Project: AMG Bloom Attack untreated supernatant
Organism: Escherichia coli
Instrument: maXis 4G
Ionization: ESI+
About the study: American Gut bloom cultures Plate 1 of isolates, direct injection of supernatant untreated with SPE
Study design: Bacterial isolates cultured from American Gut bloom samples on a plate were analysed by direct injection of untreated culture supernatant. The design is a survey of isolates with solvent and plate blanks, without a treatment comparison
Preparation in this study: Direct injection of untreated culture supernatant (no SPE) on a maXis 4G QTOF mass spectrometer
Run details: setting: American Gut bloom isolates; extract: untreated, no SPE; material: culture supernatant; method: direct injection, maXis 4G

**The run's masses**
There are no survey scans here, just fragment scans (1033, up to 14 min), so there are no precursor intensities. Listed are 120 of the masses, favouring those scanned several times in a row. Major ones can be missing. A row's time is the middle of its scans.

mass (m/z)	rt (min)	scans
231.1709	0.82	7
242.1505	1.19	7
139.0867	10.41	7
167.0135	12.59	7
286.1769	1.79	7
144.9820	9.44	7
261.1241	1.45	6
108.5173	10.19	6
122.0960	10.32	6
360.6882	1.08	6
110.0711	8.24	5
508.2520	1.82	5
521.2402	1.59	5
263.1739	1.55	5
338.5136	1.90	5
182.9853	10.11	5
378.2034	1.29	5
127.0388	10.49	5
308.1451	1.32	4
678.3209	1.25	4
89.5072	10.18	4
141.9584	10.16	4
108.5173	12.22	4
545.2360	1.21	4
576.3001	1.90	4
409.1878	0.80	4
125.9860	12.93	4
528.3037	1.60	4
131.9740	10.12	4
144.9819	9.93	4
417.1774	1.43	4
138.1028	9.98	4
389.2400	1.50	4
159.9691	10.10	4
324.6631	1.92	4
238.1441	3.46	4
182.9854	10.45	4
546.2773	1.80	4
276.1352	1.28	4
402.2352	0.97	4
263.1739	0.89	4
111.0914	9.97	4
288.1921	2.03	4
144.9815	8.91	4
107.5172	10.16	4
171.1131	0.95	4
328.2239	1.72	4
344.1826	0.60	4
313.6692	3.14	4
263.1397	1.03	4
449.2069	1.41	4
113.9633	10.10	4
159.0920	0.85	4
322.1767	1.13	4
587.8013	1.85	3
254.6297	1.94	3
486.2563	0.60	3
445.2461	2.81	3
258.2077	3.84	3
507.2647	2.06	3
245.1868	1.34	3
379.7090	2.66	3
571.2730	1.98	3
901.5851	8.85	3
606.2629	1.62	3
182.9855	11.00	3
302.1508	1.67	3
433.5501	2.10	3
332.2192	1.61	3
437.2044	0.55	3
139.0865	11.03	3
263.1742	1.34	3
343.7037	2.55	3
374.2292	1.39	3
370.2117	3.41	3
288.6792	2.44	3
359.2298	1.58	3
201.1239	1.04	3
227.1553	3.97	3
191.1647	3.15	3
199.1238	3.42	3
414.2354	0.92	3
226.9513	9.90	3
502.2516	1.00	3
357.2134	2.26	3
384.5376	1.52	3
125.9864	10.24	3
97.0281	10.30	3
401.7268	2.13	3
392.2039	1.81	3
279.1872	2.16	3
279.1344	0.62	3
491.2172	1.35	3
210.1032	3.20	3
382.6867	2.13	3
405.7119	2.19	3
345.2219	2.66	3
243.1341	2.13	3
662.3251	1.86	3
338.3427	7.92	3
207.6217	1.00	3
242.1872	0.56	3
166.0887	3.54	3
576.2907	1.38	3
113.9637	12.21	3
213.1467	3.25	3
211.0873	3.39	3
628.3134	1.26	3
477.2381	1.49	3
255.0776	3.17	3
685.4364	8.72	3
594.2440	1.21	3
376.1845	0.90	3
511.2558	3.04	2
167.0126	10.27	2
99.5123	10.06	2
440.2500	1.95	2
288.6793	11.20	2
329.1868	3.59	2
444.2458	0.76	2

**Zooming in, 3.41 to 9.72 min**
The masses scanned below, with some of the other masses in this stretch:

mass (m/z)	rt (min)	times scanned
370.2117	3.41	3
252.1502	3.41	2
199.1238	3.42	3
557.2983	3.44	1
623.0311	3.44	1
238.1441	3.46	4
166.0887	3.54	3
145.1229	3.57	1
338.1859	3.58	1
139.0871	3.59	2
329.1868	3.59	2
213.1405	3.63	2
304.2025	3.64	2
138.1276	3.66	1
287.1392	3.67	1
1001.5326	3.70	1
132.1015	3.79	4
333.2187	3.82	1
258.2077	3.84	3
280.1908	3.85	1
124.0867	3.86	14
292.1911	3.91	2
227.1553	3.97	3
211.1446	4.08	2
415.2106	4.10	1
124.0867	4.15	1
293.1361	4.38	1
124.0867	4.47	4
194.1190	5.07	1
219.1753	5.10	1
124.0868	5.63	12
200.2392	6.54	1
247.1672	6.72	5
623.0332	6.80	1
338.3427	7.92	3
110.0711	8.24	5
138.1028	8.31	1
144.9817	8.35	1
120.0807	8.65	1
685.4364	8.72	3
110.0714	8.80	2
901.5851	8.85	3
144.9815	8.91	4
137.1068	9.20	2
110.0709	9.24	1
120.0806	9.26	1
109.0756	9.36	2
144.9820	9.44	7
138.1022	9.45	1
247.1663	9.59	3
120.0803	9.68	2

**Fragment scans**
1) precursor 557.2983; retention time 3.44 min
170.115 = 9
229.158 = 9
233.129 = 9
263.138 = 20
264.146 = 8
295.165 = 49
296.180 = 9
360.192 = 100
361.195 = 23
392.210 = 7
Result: Ion C29H41N4O7+, likely [M+H]+ of C29H40N4O7; structure open. (p = 0.74).
Assigned peaks: 229.158 C16H21O+; 233.129 C13H17N2O2+; 263.138 C14H19N2O3+; 264.146 C11H22NO6+; 295.165 C15H23N2O4+; 360.192 C19H26N3O4+ loss of C10H15NO3

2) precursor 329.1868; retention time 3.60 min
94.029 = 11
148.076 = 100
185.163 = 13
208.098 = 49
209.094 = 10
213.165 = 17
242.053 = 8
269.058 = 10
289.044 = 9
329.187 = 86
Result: Ion C19H25N2O3+, likely [M+H]+ of C19H24N2O3; structure open. (p = 0.83).
Assigned peaks: 94.029 C5H4NO+; 148.076 C9H10NO+ loss of C10H15NO2; 208.098 C11H14NO3+ loss of C8H11N; 213.165 C16H21+ loss of C3H4N2O3; 329.187 C19H25N2O3+ precursor
Ranked candidates for C19H24N2O3 [M+H]+: N-[2-(3,4-dimethoxyphenyl)ethyl]-4-(dimethylamino)benzamide, COc1ccc(CCNC(=O)c2ccc(N(C)C)cc2)cc1OC 0.04; CN(C)c1ccc(C(=O)c2ccc(N(CCO)CCO)cc2)cc1 0.03; COc1ccccc1C(CNC(=O)c1cccc(N(C)C)c1)OC 0.03; not listed 0.90

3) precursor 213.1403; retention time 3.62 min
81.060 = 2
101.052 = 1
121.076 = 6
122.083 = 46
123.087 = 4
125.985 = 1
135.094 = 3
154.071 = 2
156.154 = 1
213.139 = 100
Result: Ion C14H17N2+, likely [M+H]+ of C14H16N2; structure open. This scan alone may not settle the call. (p = 0.88).
Assigned peaks: 121.076 C7H9N2+ loss of C7H8; 122.083 C7H10N2+•; 213.139 C14H17N2+ precursor

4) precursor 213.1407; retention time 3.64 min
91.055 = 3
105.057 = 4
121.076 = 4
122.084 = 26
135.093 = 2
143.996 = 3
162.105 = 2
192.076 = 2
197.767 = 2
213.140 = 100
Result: Ion C14H17N2+, likely [M+H]+ of C14H16N2; structure open. This scan alone may not settle the call. (p = 0.88).
Assigned peaks: 91.055 C7H7+ loss of C7H10N2; 105.057 C7H7N+•; 121.076 C7H9N2+ loss of C7H8; 122.084 C7H10N2+•; 213.140 C14H17N2+ precursor
Ranked candidates for C14H16N2 [M+H]+: 3,5-dimethyl-2-(2-phenylethyl)pyrazine, Cc1cnc(CCc2ccccc2)c(C)n1 0.07; 2,5-dimethyl-3-(2-phenylethyl)pyrazine, Cc1cnc(C)c(CCc2ccccc2)n1 (in silico) 0.03; not listed 0.90

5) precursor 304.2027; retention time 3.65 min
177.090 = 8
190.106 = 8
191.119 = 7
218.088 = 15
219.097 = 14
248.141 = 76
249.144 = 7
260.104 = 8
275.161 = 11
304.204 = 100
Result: Ion formula probably C17H26N3O2+. (p = 0.60).
Assigned peaks: 177.090 C9H11N3O+•; 191.119 C11H15N2O+ loss of C6H11NO; 248.141 C13H18N3O2+ loss of C4H8; 304.204 C17H26N3O2+ precursor

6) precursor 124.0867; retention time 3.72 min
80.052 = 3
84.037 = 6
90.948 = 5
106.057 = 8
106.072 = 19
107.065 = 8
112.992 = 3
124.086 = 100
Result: The ion is C6H10N3+. This scan alone may not settle the call.

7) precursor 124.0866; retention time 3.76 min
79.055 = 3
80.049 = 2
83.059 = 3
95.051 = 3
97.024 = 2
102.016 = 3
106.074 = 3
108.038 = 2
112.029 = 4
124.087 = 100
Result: The ion is C6H10N3+. This scan alone may not settle the call.

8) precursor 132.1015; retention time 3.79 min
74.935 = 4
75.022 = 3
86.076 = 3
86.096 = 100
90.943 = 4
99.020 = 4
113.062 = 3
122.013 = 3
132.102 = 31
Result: Ion C6H14NO2+, likely [M+H]+ of C6H13NO2; structure open. This scan alone may not settle the call. (p = 0.74).
Assigned peaks: 86.096 C5H12N+ loss of CH2O2; 132.102 C6H14NO2+ precursor
Ranked candidates for C6H13NO2 [M+H]+: Leucine, CC(C)CC(N)C(=O)O 0.25; not listed 0.75

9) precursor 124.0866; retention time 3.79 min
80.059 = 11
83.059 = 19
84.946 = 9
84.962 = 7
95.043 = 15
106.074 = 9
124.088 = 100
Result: The ion is C6H10N3+. This scan alone may not settle the call.

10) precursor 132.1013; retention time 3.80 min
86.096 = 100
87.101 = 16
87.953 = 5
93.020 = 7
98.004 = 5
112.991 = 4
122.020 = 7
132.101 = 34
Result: Ion C6H14NO2+, likely [M+H]+ of C6H13NO2; structure open. This scan alone may not settle the call. (p = 0.75).
Assigned peaks: 86.096 C5H12N+ loss of CH2O2; 132.101 C6H14NO2+ precursor
Ranked candidates for C6H13NO2 [M+H]+: Leucine, CC(C)CC(N)C(=O)O 0.46; Isoleucine, CCC(C)C(N)C(=O)O 0.04; not listed 0.50

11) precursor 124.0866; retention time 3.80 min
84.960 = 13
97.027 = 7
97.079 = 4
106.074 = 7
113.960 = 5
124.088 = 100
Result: The ion is C6H10N3+. This scan alone may not settle the call.

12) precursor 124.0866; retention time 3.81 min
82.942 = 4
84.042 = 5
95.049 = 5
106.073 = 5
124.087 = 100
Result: Ion formula probably C6H10N3+. This scan alone may not settle the call.

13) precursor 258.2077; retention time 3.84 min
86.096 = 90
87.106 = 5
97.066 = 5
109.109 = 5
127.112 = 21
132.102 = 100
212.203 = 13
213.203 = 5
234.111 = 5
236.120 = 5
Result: Ion C14H28NO3+, likely [M+H]+ of C14H27NO3; structure open. (p = 0.85). Likely class: Carboxylic acids and derivatives. This scan alone may not settle the call.
Assigned peaks: 86.096 C5H12N+ loss of C9H16O3; 97.066 C6H9O+ loss of C8H19NO2; 127.112 C8H15O+ loss of C6H13NO2; 132.102 C6H14NO2+ loss of C8H14O
Ranked candidates for C14H27NO3 [M+H]+: Leu-C8:0, CCCCCCCC(=O)NC(CC(C)C)C(=O)O 0.12; 2-(octanoylamino)hexanoic acid, CCCCCCCC(=O)NC(CCCC)C(=O)O 0.07; 2-(3,5-dimethylhexanoylamino)hexanoic acid, CCCCC(NC(=O)CC(C)CC(C)C)C(=O)O 0.06; not listed 0.75

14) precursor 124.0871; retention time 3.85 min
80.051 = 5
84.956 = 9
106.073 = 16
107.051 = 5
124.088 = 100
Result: Ion formula probably C6H10N3+.

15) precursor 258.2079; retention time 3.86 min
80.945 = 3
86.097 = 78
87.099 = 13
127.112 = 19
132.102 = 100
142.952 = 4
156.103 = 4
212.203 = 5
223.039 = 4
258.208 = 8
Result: Ion C14H28NO3+, likely [M+H]+ of C14H27NO3; structure open. (p = 0.87). Likely class: Carboxylic acids and derivatives. This scan alone may not settle the call.
Assigned peaks: 86.097 C5H12N+ loss of C9H16O3; 127.112 C8H15O+ loss of C6H13NO2; 132.102 C6H14NO2+ loss of C8H14O; 258.208 C14H28NO3+ precursor

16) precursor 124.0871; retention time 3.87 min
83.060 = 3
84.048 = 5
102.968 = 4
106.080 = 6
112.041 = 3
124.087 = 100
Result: Ion formula probably C6H10N3+.

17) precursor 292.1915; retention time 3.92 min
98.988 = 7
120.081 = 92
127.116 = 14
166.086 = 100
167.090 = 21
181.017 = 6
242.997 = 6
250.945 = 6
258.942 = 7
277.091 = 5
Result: Likely Phe-C8:0, CCCCCCCC(=O)NC(Cc1ccccc1)C(=O)O or a close isomer (C17H25NO3, [M+H]+). This scan alone may not settle the call. (p = 0.70).
Assigned peaks: 120.081 C8H10N+ loss of C9H16O3; 166.086 C9H12NO2+ loss of C8H14O
Ranked candidates for C17H25NO3 [M+H]+: Phe-C8:0, CCCCCCCC(=O)NC(Cc1ccccc1)C(=O)O 0.38; not listed 0.62

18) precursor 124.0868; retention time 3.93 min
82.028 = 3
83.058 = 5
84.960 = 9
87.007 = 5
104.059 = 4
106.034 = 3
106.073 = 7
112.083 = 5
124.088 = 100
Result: The ion is C6H10N3+. This scan alone may not settle the call.

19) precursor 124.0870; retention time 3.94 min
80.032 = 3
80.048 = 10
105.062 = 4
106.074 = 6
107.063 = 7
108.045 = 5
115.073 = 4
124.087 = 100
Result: Ion C6H10N3+, likely [M+H]+ of C6H9N3; structure open.

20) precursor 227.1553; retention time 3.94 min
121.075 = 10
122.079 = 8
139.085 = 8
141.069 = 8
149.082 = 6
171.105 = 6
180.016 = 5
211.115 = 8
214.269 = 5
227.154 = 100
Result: Ion C15H19N2+, likely [M+H]+ of C15H18N2; structure open.

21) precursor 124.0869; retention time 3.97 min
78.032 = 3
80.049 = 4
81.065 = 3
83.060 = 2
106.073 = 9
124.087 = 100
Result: Ion C6H10N3+, likely [M+H]+ of C6H9N3; structure open.

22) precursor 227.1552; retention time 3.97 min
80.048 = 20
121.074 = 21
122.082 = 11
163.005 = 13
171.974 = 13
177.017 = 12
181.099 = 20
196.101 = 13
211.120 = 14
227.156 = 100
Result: The ion is C15H19N2+. This scan alone may not settle the call. Some main peaks are unassigned, so the spectrum may be mixed.

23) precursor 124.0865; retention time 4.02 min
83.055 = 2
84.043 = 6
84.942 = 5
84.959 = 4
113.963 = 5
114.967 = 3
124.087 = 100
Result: Ion formula probably C6H10N3+. This scan alone may not settle the call.

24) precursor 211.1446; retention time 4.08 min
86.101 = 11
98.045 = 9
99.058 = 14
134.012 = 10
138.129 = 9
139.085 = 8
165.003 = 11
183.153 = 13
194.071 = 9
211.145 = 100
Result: The ion is C11H19N2O2+.

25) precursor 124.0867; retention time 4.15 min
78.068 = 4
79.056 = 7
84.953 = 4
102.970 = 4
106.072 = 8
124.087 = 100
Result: Ion formula probably C6H10N3+.

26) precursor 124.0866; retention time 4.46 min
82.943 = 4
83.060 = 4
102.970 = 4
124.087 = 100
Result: Ion formula probably C6H10N3+.

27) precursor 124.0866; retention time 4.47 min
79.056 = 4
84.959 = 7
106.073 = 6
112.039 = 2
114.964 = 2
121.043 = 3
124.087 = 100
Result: The ion is C6H10N3+. This scan alone may not settle the call.

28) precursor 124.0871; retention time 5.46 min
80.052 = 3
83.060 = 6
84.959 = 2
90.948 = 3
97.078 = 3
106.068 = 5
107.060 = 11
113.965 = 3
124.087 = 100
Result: The ion is C6H10N3+.

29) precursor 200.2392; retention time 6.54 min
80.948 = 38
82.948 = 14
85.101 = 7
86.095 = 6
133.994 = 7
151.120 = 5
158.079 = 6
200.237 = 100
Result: Ion formula probably C13H30N+. This scan alone may not settle the call.

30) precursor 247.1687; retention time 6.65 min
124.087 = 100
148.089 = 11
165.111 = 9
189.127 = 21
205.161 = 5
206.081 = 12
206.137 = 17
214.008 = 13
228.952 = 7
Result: Ion formula probably C12H19N6+. This scan alone may not settle the call. (p = 0.86).
Assigned peaks: 124.087 C6H10N3+ loss of C6H9N3; 189.127 C11H15N3+•

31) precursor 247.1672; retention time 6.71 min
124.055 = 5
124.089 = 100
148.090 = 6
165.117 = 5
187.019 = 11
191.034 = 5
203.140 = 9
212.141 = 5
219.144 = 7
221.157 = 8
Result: The ion is C12H19N6+. This scan alone may not settle the call. Some main peaks are unassigned, so the spectrum may be mixed.

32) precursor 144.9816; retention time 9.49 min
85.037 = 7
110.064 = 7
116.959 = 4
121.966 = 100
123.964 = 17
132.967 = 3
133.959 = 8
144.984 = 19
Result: Likely inorganic or metal-containing ion. (p = 0.80)

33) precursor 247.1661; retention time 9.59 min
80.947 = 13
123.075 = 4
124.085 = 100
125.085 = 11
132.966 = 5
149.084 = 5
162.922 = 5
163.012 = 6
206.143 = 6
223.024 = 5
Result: Ion formula probably C12H19N6+. This scan alone may not settle the call. Some main peaks are unassigned, so the spectrum may be mixed.

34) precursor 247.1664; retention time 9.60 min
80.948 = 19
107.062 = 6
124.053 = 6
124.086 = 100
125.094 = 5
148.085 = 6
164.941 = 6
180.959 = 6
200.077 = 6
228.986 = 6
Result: Ion formula probably C12H19N6+. This scan alone may not settle the call.

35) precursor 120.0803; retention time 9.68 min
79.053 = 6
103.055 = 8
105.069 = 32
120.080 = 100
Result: Ion formula probably C8H10N+. This scan alone may not settle the call.

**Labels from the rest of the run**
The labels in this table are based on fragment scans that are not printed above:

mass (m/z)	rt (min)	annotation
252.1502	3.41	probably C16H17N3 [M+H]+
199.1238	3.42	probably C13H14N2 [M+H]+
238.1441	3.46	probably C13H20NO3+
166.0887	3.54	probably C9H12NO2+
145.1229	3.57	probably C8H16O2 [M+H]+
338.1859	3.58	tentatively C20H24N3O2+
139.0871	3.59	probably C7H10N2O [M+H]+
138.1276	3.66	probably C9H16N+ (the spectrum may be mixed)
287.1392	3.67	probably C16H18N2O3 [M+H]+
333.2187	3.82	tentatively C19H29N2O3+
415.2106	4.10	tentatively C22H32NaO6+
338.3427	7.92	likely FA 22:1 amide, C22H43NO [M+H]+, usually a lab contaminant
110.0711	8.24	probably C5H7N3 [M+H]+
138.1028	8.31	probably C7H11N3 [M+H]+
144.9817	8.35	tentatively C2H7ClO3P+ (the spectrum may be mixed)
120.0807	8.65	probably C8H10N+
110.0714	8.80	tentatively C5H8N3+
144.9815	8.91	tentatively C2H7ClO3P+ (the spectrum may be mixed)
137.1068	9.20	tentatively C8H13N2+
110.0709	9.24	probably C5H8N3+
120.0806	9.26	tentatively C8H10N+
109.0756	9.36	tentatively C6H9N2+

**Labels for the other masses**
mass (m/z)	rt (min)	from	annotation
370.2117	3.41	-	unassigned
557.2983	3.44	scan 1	probably C29H40N4O7 [M+H]+
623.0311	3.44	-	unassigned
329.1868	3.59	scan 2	probably C19H24N2O3 [M+H]+
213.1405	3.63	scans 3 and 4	probably C14H16N2 [M+H]+
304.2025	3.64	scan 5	tentatively C17H26N3O2+
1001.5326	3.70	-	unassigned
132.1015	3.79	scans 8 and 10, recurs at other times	probably C6H13NO2 [M+H]+ (perhaps background, or a peak's tail)
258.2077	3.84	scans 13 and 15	probably C14H27NO3 [M+H]+
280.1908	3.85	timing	probably [M+Na]+ of the molecule that gives 258.2077 (C14H27NO3)
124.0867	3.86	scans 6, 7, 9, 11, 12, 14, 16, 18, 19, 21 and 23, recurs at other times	probably C6H9N3 [M+H]+ (perhaps background, or a peak's tail)
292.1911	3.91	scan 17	likely Phe-C8:0 or an isomer, C17H25NO3 [M+H]+
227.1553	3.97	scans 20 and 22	probably C15H18N2 [M+H]+
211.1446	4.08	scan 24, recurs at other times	probably C11H19N2O2+ (perhaps background, or a peak's tail)
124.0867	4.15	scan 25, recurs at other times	tentatively C6H10N3+ (perhaps background, or a peak's tail)
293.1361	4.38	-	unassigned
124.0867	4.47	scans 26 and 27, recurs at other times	tentatively C6H10N3+ (perhaps background, or a peak's tail)
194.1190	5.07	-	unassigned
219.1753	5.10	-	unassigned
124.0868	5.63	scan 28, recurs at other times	probably C6H10N3+ (perhaps background, or a peak's tail)
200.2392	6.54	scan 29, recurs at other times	tentatively C13H30N+ (perhaps background, or a peak's tail)
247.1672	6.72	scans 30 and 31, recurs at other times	tentatively C12H19N6+ (perhaps background, or a peak's tail)
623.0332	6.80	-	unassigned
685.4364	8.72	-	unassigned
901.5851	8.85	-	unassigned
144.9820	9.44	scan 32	probably an inorganic or metal-containing ion
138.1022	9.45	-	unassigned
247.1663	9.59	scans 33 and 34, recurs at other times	tentatively C12H19N6+ (the spectrum may be mixed) (perhaps background, or a peak's tail)
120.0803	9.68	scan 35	tentatively C8H10N+

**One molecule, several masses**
- At 3.84 min, 2 masses probably come from one molecule, C14H27NO3: 258.2077 [M+H]+ and 280.1908 [M+Na]+.